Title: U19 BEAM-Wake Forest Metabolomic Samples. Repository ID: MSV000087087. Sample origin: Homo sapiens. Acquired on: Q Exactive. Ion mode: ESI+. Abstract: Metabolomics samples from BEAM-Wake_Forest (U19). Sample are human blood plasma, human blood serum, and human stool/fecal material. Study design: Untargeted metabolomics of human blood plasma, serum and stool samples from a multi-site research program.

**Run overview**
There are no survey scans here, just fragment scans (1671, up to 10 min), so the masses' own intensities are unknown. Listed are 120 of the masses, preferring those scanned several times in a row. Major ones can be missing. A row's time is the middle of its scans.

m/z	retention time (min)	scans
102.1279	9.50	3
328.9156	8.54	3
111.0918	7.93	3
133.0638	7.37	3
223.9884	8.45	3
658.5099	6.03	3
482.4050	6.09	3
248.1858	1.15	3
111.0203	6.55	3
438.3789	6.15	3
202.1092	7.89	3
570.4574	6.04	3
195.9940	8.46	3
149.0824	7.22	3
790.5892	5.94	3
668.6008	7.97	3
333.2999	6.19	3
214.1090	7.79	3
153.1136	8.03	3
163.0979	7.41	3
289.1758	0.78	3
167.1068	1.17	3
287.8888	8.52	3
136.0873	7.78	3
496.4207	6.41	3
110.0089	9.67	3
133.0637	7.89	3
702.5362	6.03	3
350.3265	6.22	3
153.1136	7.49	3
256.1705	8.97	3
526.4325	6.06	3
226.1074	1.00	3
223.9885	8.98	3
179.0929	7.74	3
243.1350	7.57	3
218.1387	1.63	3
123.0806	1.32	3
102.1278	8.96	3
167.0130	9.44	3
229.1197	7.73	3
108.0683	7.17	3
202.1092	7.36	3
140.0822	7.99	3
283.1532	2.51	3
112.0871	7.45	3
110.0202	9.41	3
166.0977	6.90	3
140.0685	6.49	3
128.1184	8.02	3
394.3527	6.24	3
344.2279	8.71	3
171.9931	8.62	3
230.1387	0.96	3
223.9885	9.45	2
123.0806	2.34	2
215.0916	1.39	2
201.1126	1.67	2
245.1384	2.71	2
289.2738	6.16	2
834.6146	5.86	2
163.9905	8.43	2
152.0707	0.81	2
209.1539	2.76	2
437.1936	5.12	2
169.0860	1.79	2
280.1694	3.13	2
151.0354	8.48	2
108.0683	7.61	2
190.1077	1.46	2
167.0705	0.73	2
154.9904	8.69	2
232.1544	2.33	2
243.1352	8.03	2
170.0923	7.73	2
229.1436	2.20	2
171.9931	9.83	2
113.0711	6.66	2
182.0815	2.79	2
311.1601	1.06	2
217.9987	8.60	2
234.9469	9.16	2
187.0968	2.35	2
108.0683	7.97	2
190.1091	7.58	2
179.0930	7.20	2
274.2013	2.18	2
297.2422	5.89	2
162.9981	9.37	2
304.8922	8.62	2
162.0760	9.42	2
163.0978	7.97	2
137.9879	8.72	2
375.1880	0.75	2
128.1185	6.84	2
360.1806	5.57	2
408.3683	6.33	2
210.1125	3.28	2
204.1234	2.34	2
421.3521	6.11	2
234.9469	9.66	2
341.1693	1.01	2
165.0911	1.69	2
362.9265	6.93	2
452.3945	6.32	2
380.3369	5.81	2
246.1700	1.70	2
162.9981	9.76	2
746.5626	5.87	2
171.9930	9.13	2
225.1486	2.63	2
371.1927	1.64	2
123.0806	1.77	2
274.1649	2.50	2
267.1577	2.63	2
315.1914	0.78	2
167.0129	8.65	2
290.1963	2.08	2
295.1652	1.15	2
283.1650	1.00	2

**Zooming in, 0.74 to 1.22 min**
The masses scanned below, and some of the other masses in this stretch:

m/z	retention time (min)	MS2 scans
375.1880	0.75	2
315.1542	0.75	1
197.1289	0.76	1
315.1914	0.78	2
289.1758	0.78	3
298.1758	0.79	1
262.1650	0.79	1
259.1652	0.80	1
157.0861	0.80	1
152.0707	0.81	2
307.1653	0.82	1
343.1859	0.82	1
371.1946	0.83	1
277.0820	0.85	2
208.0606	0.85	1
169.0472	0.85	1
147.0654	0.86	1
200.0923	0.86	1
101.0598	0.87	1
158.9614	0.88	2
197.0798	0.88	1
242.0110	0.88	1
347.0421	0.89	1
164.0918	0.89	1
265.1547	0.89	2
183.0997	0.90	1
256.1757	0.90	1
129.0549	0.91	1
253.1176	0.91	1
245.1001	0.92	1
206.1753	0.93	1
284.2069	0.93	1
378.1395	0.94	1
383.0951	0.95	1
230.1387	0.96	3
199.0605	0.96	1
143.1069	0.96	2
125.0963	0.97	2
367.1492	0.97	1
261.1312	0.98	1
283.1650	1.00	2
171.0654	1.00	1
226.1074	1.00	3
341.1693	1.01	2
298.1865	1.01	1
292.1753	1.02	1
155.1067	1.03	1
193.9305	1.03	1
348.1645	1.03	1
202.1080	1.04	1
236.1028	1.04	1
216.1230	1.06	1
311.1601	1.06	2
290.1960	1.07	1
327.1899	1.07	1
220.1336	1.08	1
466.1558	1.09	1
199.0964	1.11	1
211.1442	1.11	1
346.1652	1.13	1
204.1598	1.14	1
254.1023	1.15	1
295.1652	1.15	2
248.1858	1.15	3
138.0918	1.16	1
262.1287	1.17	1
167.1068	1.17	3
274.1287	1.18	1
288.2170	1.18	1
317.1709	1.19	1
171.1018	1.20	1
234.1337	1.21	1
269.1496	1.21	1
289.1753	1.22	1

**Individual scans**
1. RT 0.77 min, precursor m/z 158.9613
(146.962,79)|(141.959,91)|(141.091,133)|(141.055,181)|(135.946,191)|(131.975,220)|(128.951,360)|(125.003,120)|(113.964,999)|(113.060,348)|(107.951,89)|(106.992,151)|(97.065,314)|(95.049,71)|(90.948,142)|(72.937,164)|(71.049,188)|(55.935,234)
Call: Reads as salt cluster ion.

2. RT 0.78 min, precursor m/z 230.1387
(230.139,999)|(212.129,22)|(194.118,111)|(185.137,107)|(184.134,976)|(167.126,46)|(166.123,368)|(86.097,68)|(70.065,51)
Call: Ion C11H20NO4+, likely [M+H]+ of C11H19NO4; structure open. Likely class: Carboxylic acids and derivatives.
Peak formulas, by exact mass: 70.065 C4H8N+; 86.097 C5H12N+; 166.123 C10H16NO+ (loss of CH2O2 + H2O); 184.134 C10H18NO2+ (loss of CH2O2); 194.118 C11H16NO2+ (loss of 2 H2O); 230.139 C11H20NO4+ precursor

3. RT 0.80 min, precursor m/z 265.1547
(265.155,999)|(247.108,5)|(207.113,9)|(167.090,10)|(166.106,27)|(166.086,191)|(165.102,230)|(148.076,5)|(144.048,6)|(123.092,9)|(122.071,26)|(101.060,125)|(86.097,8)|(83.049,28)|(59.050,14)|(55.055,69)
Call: The ion is C14H21N2O3+.
Peak formulas, by exact mass: 55.055 C4H7+; 59.050 C3H7O+; 83.049 C5H7O+; 101.060 C5H9O2+; 165.102 C9H13N2O+; 166.086 C9H12NO2+ (loss of C5H9NO); 207.113 C11H15N2O2+ (loss of C3H6O); 265.155 C14H21N2O3+ precursor

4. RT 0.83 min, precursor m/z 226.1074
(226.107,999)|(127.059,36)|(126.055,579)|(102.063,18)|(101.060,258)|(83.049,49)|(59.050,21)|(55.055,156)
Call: Tentative composition C11H16NO4+.
Peak formulas, by exact mass: 55.055 C4H7+; 83.049 C5H7O+; 101.060 C5H9O2+; 126.055 C6H8NO2+; 226.107 C11H16NO4+ precursor

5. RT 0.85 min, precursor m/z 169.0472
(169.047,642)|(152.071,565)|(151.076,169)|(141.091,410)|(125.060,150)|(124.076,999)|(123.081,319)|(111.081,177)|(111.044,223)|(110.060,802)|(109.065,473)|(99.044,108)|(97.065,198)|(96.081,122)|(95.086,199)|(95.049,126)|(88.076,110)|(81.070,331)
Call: Ion C6H10NaO4+, likely [M+Na]+ of C6H10O4; structure open. Some main peaks are unassigned, so the spectrum may be mixed.

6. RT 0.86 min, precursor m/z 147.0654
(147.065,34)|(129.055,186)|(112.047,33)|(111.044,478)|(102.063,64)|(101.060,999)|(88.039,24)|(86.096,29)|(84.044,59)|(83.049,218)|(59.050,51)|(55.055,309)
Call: Elutes with scan 5, and the two masses fit one molecule, C6H10O4, as [M+Na]+ there and [M+H]+ here. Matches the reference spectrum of adipic acid. Formula C6H10O4, ion [M+H]+, structure O=C(O)CCCCC(=O)O. Belongs to Lipids and lipid-like molecules / Fatty Acyls.
Peak formulas, by exact mass: 55.055 C4H7+ (loss of C2H4O4); 59.050 C3H7O+ (loss of C3H4O3); 83.049 C5H7O+ (loss of CH2O2 + H2O); 101.060 C5H9O2+ (loss of CH2O2); 111.044 C6H7O2+ (loss of 2 H2O); 129.055 C6H9O3+ (loss of H2O); 147.065 C6H11O4+ precursor

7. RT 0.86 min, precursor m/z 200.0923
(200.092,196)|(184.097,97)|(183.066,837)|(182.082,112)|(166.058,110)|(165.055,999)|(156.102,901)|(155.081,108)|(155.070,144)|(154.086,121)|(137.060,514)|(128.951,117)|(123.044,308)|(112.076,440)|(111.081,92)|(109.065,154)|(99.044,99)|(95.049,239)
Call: The ion is C9H14NO4+.
Peak formulas, by exact mass: 95.049 C6H7O+; 99.044 C5H7O2+; 109.065 C7H9O+ (loss of C2H5NO3); 111.081 C7H11O+ (loss of C2H3NO3); 112.076 C6H10NO+ (loss of C3H4O3); 123.044 C7H7O2+ (loss of C2H7NO2); 137.060 C8H9O2+ (loss of CH5NO2); 154.086 C8H12NO2+ (loss of CH2O2); 155.070 C8H11O3+ (loss of CH3NO); 156.102 C8H14NO2+ (loss of CO2); 165.055 C9H9O3+ (loss of H2O + NH3); 182.082 C9H12NO3+ (loss of H2O); 183.066 C9H11O4+ (loss of NH3); 200.092 C9H14NO4+ precursor

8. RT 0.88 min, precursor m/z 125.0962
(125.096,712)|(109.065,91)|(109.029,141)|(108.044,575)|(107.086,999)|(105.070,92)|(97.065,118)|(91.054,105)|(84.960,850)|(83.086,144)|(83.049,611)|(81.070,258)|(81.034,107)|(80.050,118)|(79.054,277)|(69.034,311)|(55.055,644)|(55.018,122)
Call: Ion C8H13O+, likely [M+H]+ of C8H12O; structure open.
Peak formulas, by exact mass: 55.018 C3H3O+ (loss of C5H10); 55.055 C4H7+ (loss of C4H6O); 69.034 C4H5O+ (loss of C4H8); 79.054 C6H7+ (loss of C2H6O); 81.034 C5H5O+ (loss of C3H8); 81.070 C6H9+ (loss of C2H4O); 83.049 C5H7O+ (loss of C3H6); 83.086 C6H11+ (loss of C2H2O); 91.054 C7H7+; 97.065 C6H9O+ (loss of C2H4); 107.086 C8H11+ (loss of H2O); 109.065 C7H9O+ (loss of CH4); 125.096 C8H13O+ precursor

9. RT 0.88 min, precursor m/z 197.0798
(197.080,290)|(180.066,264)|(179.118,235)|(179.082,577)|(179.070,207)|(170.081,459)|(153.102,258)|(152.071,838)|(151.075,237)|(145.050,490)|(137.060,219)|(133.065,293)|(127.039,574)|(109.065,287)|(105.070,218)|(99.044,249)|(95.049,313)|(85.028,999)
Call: Mass differences fit H2O to 179.070, CH2O2 to 151.075, C2H4O2 to 137.060. Fragments with one fitting formula: 152.071 C8H10NO2+, 151.075 C9H11O2+, 145.050 C6H9O4+, 137.060 C8H9O2+, 127.039 C6H7O3+, 109.065 C7H9O+, 105.070 C8H9+, 99.044 C5H7O2+, 95.049 C6H7O+, 85.028 C4H5O2+. Formula: undetermined. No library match.

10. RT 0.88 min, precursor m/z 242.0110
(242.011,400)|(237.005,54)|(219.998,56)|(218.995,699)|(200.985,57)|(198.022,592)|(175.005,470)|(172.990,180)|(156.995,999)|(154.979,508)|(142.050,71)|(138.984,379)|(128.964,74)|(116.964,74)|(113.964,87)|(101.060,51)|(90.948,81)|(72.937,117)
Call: Probably not a sample metabolite as such: iron adduct ion, FeC8H12NO4+.

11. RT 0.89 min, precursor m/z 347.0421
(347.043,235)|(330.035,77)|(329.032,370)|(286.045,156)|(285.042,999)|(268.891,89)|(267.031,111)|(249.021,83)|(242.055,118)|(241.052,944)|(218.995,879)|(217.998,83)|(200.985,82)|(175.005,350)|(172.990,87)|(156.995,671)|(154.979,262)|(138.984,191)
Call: Reads as metal adduct ion.

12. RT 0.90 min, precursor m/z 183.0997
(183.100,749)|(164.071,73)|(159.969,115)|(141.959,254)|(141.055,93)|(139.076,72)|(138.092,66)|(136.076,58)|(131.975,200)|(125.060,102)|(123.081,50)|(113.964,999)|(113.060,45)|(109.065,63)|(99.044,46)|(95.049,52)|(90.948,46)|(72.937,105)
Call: Tentative composition C6H11N6O+. This scan alone may not settle the call. Some main peaks are unassigned, so the spectrum may be mixed.

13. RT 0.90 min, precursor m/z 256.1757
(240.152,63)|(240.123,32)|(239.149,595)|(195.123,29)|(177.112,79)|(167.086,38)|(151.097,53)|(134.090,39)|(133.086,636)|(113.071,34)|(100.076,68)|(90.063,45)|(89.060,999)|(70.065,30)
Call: Best structure, with high confidence: pentaethylene glycol, OCCOCCOCCOCCOCCO (C10H22O6, [M+NH4]+). Likely class: Organooxygen compounds.
Candidates for C10H22O6 [M+NH4]+, with the chance of each: pentaethylene glycol, OCCOCCOCCOCCOCCO (90%); not listed (10%)
Peak formulas, by exact mass: 89.060 C4H9O2+ (piece *CCOCCO); 133.086 C6H13O3+ (piece *CCOCCOCCO); 151.097 C6H15O4+ (piece *OCCOCCOCCO); 177.112 C8H17O4+ (piece *CCOCCOCCOCCO); 239.149 C10H23O6+ (loss of NH3)

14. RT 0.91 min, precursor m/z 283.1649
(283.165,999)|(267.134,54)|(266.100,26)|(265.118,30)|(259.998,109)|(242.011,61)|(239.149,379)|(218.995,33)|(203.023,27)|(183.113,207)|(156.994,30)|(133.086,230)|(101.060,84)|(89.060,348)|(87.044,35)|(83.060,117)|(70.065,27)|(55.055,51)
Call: Tentative composition C14H23N2O4+. Another ion of the same compound would help confirm this.
Peak formulas, by exact mass: 55.055 C4H7+; 70.065 C4H8N+; 83.060 C4H7N2+; 87.044 C4H7O2+; 101.060 C5H9O2+; 183.113 C9H15N2O2+; 267.134 C13H19N2O4+ (loss of CH4); 283.165 C14H23N2O4+ precursor

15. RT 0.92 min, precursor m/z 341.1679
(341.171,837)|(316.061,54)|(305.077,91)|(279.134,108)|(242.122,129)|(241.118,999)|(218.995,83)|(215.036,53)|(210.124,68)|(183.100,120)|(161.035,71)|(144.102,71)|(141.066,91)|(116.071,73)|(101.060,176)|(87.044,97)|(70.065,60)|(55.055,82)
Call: Fragments with one fitting formula: 144.102 C7H14NO2+, 141.066 C6H9N2O2+, 116.071 C5H10NO2+, 101.060 C5H9O2+, 87.044 C4H7O2+, 70.065 C4H8N+, 55.055 C4H7+. Formula: undetermined. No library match.

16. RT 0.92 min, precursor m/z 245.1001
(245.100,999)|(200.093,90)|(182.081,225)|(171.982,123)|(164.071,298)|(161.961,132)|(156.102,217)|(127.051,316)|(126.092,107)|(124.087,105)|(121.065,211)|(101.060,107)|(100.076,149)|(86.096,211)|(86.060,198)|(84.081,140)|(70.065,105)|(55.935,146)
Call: Fragments with one fitting formula: 127.051 C5H7N2O2+, 126.092 C7H12NO+, 124.087 C6H10N3+, 121.065 C8H9O+, 101.060 C5H9O2+, 100.076 C5H10NO+, 86.096 C5H12N+, 86.060 C4H8NO+, 84.081 C5H10N+, 70.065 C4H8N+. Commonly read as 86.096 (leucine or isoleucine immonium), 84.081 (lysine or pipecolate immonium), 70.065 (proline immonium), though other structures fit. Formula: undetermined. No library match.

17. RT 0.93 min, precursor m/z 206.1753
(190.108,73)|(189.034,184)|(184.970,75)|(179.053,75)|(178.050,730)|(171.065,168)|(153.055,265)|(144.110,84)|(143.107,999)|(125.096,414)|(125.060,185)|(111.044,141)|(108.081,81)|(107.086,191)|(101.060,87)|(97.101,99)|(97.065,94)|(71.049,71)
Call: Ion C10H24NO3+, likely [M+NH4]+ of C10H20O3; structure open.

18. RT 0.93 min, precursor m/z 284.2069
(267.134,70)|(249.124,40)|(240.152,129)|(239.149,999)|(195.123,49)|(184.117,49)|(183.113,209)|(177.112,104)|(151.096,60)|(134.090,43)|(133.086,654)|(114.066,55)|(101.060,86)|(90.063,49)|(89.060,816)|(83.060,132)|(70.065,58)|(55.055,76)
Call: [M+NH4]+ of C12H26O6; best candidate, uncertain: 3,6,9,12,15-Pentaoxaheptadecan-1-ol, CCOCCOCCOCCOCCOCCO. Likely class: Organooxygen compounds.
Candidates for C12H26O6 [M+NH4]+, with the chance of each: 3,6,9,12,15-Pentaoxaheptadecan-1-ol, CCOCCOCCOCCOCCOCCO (52%); not listed (48%)
Peak formulas, by exact mass: 55.055 C4H7+; 89.060 C4H9O2+; 101.060 C5H9O2+; 133.086 C6H13O3+; 151.096 C6H15O4+; 195.123 C8H19O5+ (loss of C4H11NO); 239.149 C10H23O6+ (loss of C2H7N)

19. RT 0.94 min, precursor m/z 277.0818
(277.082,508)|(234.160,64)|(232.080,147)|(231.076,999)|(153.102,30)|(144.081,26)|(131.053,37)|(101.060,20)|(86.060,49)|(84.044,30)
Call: Tentative composition C13H13N2O5+.
Peak formulas, by exact mass: 86.060 C4H8NO+; 231.076 C12H11N2O3+ (loss of CH2O2); 277.082 C13H13N2O5+ precursor

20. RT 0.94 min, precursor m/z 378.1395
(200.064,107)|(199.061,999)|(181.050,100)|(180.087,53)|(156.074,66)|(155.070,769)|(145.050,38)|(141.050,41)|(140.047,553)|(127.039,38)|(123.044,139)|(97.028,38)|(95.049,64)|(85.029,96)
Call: [M+NH4]+ of C15H20O10: Glucosyringic acid, COc1cc(C(=O)O)cc(OC)c1OC1OC(CO)C(O)C(O)C1O, or an isomer much like it. Likely class: Tannins.
Candidates for C15H20O10 [M+NH4]+, with the chance of each: Glucosyringic acid, COc1cc(C(=O)O)cc(OC)c1OC1OC(CO)C(O)C(O)C1O (40%); Benzoic acid + 1O, 2MeO, O-Hex, COc1cc(C(=O)OC2OC(CO)C(O)C(O)C2O)cc(OC)c1O (12%); not listed (48%)
Peak formulas, by exact mass: 85.029 C4H5O2+; 95.049 C6H7O+; 123.044 C7H7O2+; 140.047 C7H8O3+•; 155.070 C8H11O3+; 180.087 C6H14NO5+; 181.050 C9H9O4+; 199.061 C9H11O5+

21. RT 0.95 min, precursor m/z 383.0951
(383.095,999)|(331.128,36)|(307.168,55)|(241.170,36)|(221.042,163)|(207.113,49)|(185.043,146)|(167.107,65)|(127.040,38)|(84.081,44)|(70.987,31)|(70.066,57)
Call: Comes out with scan 20, and together they fit one molecule, C15H20O10, as [M+NH4]+ there and [M+Na]+ here. From this scan alone: Mass differences fit C6H10O5 to 221.042. Fragments with one fitting formula: 167.107 C10H15O2+, 127.040 C6H7O3+, 84.081 C5H10N+, 70.066 C4H8N+. Commonly read as 84.081 (lysine or pipecolate immonium), 70.066 (proline immonium), though other structures fit. Formula: undetermined. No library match.

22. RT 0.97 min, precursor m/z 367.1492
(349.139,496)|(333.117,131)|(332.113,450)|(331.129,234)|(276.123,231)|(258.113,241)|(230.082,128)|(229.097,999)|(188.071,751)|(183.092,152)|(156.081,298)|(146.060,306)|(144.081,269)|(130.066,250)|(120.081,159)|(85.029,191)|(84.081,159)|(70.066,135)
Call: [M+H]+ of C17H22N2O7; probably 1-beta-D-Glucopyranosyl-L-tryptophan, NC(Cc1cn(C2OC(CO)C(O)C(O)C2O)c2ccccc12)C(=O)O or a near isomer.
Peak formulas, by exact mass: 70.066 C4H8N+; 84.081 C5H10N+; 85.029 C4H5O2+; 120.081 C8H10N+; 130.066 C9H8N+; 144.081 C10H10N+; 146.060 C9H8NO+; 156.081 C11H10N+; 183.092 C12H11N2+; 188.071 C11H10NO2+; 229.097 C13H13N2O2+; 230.082 C13H12NO3+; 258.113 C15H16NO3+; 276.123 C15H18NO4+ (loss of C2H5NO3); 331.129 C17H19N2O5+ (loss of 2 H2O); 332.113 C17H18NO6+ (loss of H2O + NH3); 349.139 C17H21N2O6+ (loss of H2O)

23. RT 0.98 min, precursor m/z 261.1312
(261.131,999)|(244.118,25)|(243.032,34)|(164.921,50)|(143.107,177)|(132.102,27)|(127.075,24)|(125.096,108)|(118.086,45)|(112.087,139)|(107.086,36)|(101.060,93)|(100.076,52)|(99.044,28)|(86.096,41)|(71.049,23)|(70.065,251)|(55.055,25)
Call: Comes out with scan 13, and together they fit one molecule, C10H22O6, as [M+NH4]+ there and [M+Na]+ here. From this scan alone: Fragments with one fitting formula: 132.102 C6H14NO2+, 125.096 C8H13O+, 118.086 C5H12NO2+, 112.087 C5H10N3+, 107.086 C8H11+, 100.076 C5H10NO+, 86.096 C5H12N+, 71.049 C4H7O+, 70.065 C4H8N+, 55.055 C4H7+. Commonly read as 86.096 (leucine or isoleucine immonium), 70.065 (proline immonium), though other structures fit. Formula: undetermined. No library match.

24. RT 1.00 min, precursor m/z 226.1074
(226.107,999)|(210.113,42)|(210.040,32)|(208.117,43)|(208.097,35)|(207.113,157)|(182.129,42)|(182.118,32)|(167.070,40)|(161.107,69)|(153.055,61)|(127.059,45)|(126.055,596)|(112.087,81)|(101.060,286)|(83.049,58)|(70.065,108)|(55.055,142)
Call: Ion C11H16NO4+, likely [M+H]+ of C11H15NO4; structure open.
Candidates for C11H15NO4 [M+H]+, with the chance of each: 5-(3-hydroxy-2-methyl-4-oxo-1-pyridinyl)pentanoic acid, Cc1c(O)c(=O)ccn1CCCCC(=O)O (17%); not listed (83%)
Peak formulas, by exact mass: 55.055 C4H7+; 70.065 C4H8N+; 83.049 C5H7O+; 101.060 C5H9O2+; 126.055 C6H8NO2+; 153.055 C8H9O3+ (loss of C3H7NO); 167.070 C9H11O3+ (loss of C2H5NO); 182.118 C10H16NO2+ (loss of CO2); 208.097 C11H14NO3+ (loss of H2O); 226.107 C11H16NO4+ precursor

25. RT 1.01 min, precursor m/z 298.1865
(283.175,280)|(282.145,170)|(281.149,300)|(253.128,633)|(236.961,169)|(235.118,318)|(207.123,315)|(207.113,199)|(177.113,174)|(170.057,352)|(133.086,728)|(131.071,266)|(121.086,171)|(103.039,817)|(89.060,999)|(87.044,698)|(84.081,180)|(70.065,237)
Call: The ion is C12H28NO7+. This scan alone may not settle the call.
Peak formulas, by exact mass: 87.044 C4H7O2+; 89.060 C4H9O2+; 103.039 C4H7O3+; 121.086 C5H13O3+; 131.071 C6H11O3+; 133.086 C6H13O3+; 177.113 C8H17O4+; 207.123 C9H19O5+ (loss of C3H9NO2); 235.118 C10H19O6+; 253.128 C10H21O7+ (loss of C2H7N)

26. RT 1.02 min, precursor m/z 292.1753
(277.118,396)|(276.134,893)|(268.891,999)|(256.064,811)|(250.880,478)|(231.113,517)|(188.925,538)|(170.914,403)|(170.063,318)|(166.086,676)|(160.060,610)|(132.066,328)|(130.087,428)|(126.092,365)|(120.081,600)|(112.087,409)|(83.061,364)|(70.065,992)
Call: Tentative composition C13H26NO6+. This scan alone may not settle the call. Some main peaks are unassigned, so the spectrum may be mixed.

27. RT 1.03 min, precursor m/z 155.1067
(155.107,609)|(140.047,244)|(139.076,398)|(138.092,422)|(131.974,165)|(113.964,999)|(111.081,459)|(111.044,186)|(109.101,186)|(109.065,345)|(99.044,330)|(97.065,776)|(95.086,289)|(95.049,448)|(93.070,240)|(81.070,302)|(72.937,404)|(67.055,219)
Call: Ion C9H15O2+, likely [M+H]+ of C9H14O2; structure open.
Candidates for C9H14O2 [M+H]+, with the chance of each: 4-methyloct-3-ene-2,7-dione, CC(=O)C=C(C)CCC(C)=O (6%); 3-methyloct-3-ene-2,7-dione, CC(=O)CCC=C(C)C(C)=O (6%); not listed (88%)
Peak formulas, by exact mass: 67.055 C5H7+ (loss of C4H8O2); 81.070 C6H9+ (loss of C3H6O2); 93.070 C7H9+ (loss of C2H6O2); 95.049 C6H7O+ (loss of C3H8O); 95.086 C7H11+ (loss of C2H4O2); 97.065 C6H9O+ (loss of C3H6O); 99.044 C5H7O2+ (loss of C4H8); 109.065 C7H9O+ (loss of C2H6O); 109.101 C8H13+ (loss of CH2O2); 111.044 C6H7O2+ (loss of C3H8); 111.081 C7H11O+ (loss of C2H4O); 139.076 C8H11O2+ (loss of CH4); 155.107 C9H15O2+ precursor

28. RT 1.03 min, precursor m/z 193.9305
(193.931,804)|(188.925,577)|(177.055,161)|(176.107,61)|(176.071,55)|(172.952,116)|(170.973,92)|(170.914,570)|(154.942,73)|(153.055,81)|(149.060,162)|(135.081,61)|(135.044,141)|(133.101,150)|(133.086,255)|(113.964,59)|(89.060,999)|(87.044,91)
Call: Formula: undetermined. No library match.

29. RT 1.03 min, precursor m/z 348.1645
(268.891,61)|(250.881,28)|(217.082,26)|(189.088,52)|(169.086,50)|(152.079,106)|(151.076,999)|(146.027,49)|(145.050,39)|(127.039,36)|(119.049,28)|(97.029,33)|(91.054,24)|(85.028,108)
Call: [M+NH4]+ of C15H22O8; probably COc1cc(CCO)ccc1OC1OC(CO)C(O)C(O)C1O or a near isomer. Likely class: Organooxygen compounds.
Candidates for C15H22O8 [M+NH4]+, with the chance of each: COc1cc(CCO)ccc1OC1OC(CO)C(O)C(O)C1O (12%); COc1cc(CCOC2OC(CO)C(O)C(O)C2O)ccc1O (8%); COc1ccc(CCO)cc1OC1OC(CO)C(O)C(O)C1O (in silico) (3%); not listed (77%)
Peak formulas, by exact mass: 85.028 C4H5O2+; 151.076 C9H11O2+; 169.086 C9H13O3+

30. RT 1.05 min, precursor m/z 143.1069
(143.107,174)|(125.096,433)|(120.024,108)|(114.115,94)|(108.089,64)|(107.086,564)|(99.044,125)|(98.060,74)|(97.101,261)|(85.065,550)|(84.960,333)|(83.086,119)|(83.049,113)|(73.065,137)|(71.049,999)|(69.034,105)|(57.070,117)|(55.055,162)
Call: Ion C8H15O2+, likely [M+H]+ of C8H14O2; structure open.
Peak formulas, by exact mass: 55.055 C4H7+ (loss of C4H8O2); 57.070 C4H9+ (loss of C4H6O2); 69.034 C4H5O+ (loss of C4H10O); 71.049 C4H7O+ (loss of C4H8O); 73.065 C4H9O+ (loss of C4H6O); 83.049 C5H7O+ (loss of C3H8O); 83.086 C6H11+ (loss of C2H4O2); 85.065 C5H9O+ (loss of C3H6O); 97.101 C7H13+ (loss of CH2O2); 99.044 C5H7O2+ (loss of C3H8); 107.086 C8H11+ (loss of 2 H2O); 125.096 C8H13O+ (loss of H2O); 143.107 C8H15O2+ precursor

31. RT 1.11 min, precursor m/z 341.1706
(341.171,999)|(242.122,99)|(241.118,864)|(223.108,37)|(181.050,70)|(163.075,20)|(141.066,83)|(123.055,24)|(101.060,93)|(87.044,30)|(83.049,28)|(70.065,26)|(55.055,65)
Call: Ion C16H25N2O6+; neutral C16H24N2O6, RDBE 6; structure open.
Peak formulas, by exact mass: 55.055 C4H7+; 101.060 C5H9O2+; 141.066 C6H9N2O2+; 181.050 C9H9O4+; 223.108 C11H15N2O3+; 241.118 C11H17N2O4+; 341.171 C16H25N2O6+ precursor

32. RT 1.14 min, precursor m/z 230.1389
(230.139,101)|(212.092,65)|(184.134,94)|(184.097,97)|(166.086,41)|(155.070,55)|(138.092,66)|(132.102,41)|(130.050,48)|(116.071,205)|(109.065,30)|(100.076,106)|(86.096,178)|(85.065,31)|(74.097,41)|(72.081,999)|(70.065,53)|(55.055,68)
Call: Ion C11H20NO4+, likely [M+H]+ of C11H19NO4; structure open. Likely class: Carboxylic acids and derivatives.
Peak formulas, by exact mass: 55.055 C4H7+; 70.065 C4H8N+; 72.081 C4H10N+; 74.097 C4H12N+; 86.096 C5H12N+; 100.076 C5H10NO+; 116.071 C5H10NO2+; 130.050 C5H8NO3+; 132.102 C6H14NO2+ (loss of C5H6O2); 138.092 C8H12NO+ (loss of C3H8O3); 155.070 C8H11O3+ (loss of C3H9NO); 166.086 C9H12NO2+; 184.097 C9H14NO3+ (loss of C2H6O); 184.134 C10H18NO2+ (loss of CH2O2); 230.139 C11H20NO4+ precursor

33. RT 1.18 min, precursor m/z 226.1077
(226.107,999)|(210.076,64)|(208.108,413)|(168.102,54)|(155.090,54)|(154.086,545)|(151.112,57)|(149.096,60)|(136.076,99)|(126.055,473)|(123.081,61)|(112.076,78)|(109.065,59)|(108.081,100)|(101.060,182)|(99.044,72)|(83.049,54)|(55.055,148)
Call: Ion C11H16NO4+, likely [M+H]+ of C11H15NO4; structure open.
Peak formulas, by exact mass: 55.055 C4H7+; 83.049 C5H7O+; 99.044 C5H7O2+; 101.060 C5H9O2+; 108.081 C7H10N+; 109.065 C7H9O+; 112.076 C6H10NO+; 123.081 C8H11O+; 126.055 C6H8NO2+; 136.076 C8H10NO+ (loss of C3H6O3); 149.096 C10H13O+ (loss of CH3NO3); 151.112 C10H15O+ (loss of CHNO3); 154.086 C8H12NO2+ (loss of C3H4O2); 168.102 C9H14NO2+ (loss of C2H2O2); 210.076 C10H12NO4+ (loss of CH4); 226.107 C11H16NO4+ precursor

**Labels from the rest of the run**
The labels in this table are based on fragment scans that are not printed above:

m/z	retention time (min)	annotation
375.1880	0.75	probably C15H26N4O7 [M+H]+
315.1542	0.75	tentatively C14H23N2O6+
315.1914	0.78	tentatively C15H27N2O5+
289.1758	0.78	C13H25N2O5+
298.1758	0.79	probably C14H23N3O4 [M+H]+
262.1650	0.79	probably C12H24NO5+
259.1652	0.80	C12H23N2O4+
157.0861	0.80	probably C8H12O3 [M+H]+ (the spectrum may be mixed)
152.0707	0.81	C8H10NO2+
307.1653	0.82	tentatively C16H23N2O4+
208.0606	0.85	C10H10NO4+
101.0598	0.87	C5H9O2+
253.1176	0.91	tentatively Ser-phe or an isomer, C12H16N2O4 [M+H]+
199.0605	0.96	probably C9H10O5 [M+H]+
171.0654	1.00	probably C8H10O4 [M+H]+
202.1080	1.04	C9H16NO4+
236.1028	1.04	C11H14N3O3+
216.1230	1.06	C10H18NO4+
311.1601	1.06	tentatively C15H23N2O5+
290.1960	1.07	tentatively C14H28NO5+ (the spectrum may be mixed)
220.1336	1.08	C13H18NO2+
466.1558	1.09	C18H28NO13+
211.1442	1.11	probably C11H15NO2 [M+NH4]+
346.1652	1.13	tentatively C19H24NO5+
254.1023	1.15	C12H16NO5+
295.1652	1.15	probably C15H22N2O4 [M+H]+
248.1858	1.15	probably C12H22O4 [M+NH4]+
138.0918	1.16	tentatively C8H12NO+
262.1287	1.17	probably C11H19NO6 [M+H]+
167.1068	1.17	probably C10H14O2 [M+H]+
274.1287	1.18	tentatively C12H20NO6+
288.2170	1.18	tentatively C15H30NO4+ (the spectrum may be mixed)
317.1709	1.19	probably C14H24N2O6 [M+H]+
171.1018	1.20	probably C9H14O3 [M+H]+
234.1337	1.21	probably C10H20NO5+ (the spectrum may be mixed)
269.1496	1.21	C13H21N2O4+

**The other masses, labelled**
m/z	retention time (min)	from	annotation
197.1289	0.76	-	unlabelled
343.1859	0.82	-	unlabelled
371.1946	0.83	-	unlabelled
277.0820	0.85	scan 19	tentatively C13H13N2O5+
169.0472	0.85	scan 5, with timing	probably [M+Na]+ of the molecule that gives 147.0654 (putatively adipic acid)
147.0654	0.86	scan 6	putatively adipic acid, C6H10O4 [M+H]+
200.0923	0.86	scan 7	C9H14NO4+
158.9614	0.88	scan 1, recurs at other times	probably a salt cluster ion (perhaps background, or a peak's tail)
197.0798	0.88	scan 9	unlabelled
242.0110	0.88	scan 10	probably an iron adduct ion
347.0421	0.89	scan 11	probably a metal adduct ion
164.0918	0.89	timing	probably [M+NH4]+ of the molecule that gives 147.0654 (putatively adipic acid)
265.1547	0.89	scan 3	C14H21N2O3+
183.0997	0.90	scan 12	tentatively C6H11N6O+ (the spectrum may be mixed)
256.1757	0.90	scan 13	pentaethylene glycol, C10H22O6 [M+NH4]+, usually a lab contaminant
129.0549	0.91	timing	probably [M+H-H2O]+ of the molecule that gives 147.0654 (putatively adipic acid)
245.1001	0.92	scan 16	unlabelled
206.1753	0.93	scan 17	probably C10H20O3 [M+NH4]+
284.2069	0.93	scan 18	tentatively 3,6,9,12,15-Pentaoxaheptadecan-1-ol, C12H26O6 [M+NH4]+, usually a lab contaminant
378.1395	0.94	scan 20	Glucosyringic acid or an isomer, C15H20O10 [M+NH4]+
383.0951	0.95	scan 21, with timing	probably [M+Na]+ of the molecule that gives 378.1395 (Glucosyringic acid or an isomer)
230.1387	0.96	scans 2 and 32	probably C11H19NO4 [M+H]+
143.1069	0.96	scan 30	probably C8H14O2 [M+H]+
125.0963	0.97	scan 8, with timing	probably [M+H-H2O]+ of the molecule that gives 143.1069 (C8H14O2)
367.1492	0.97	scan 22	likely 1-beta-D-Glucopyranosyl-L-tryptophan or an isomer, C17H22N2O7 [M+H]+
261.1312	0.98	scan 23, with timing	probably [M+Na]+ of the molecule that gives 256.1757 (pentaethylene glycol), usually a lab contaminant
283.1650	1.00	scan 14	tentatively C14H23N2O4+
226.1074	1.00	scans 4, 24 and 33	probably C11H15NO4 [M+H]+
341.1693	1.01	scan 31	C16H25N2O6+
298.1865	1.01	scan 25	probably C12H28NO7+
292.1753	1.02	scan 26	tentatively C13H26NO6+ (the spectrum may be mixed)
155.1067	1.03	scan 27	probably C9H14O2 [M+H]+
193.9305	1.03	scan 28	unlabelled
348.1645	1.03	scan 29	likely COc1cc(CCO)ccc1OC1OC(CO)C(O)C(O)C1O or an isomer, C15H22O8 [M+NH4]+
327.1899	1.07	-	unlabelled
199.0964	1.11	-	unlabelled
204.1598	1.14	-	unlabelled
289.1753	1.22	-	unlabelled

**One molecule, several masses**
- At 0.86 min, 4 masses probably come from one molecule, putatively adipic acid (C6H10O4): 147.0654 [M+H]+, 169.0472 [M+Na]+, 164.0918 [M+NH4]+ and 129.0549 [M+H-H2O]+.
- At 0.90 min, 2 masses probably come from one molecule, pentaethylene glycol (C10H22O6), usually a lab contaminant: 256.1757 [M+NH4]+ and 261.1312 [M+Na]+.
- At 0.94 min, 2 masses probably come from one molecule, Glucosyringic acid or an isomer (C15H20O10): 378.1395 [M+NH4]+ and 383.0951 [M+Na]+.
- At 0.96 min, 2 masses probably come from one molecule, C8H14O2: 143.1069 [M+H]+ and 125.0963 [M+H-H2O]+.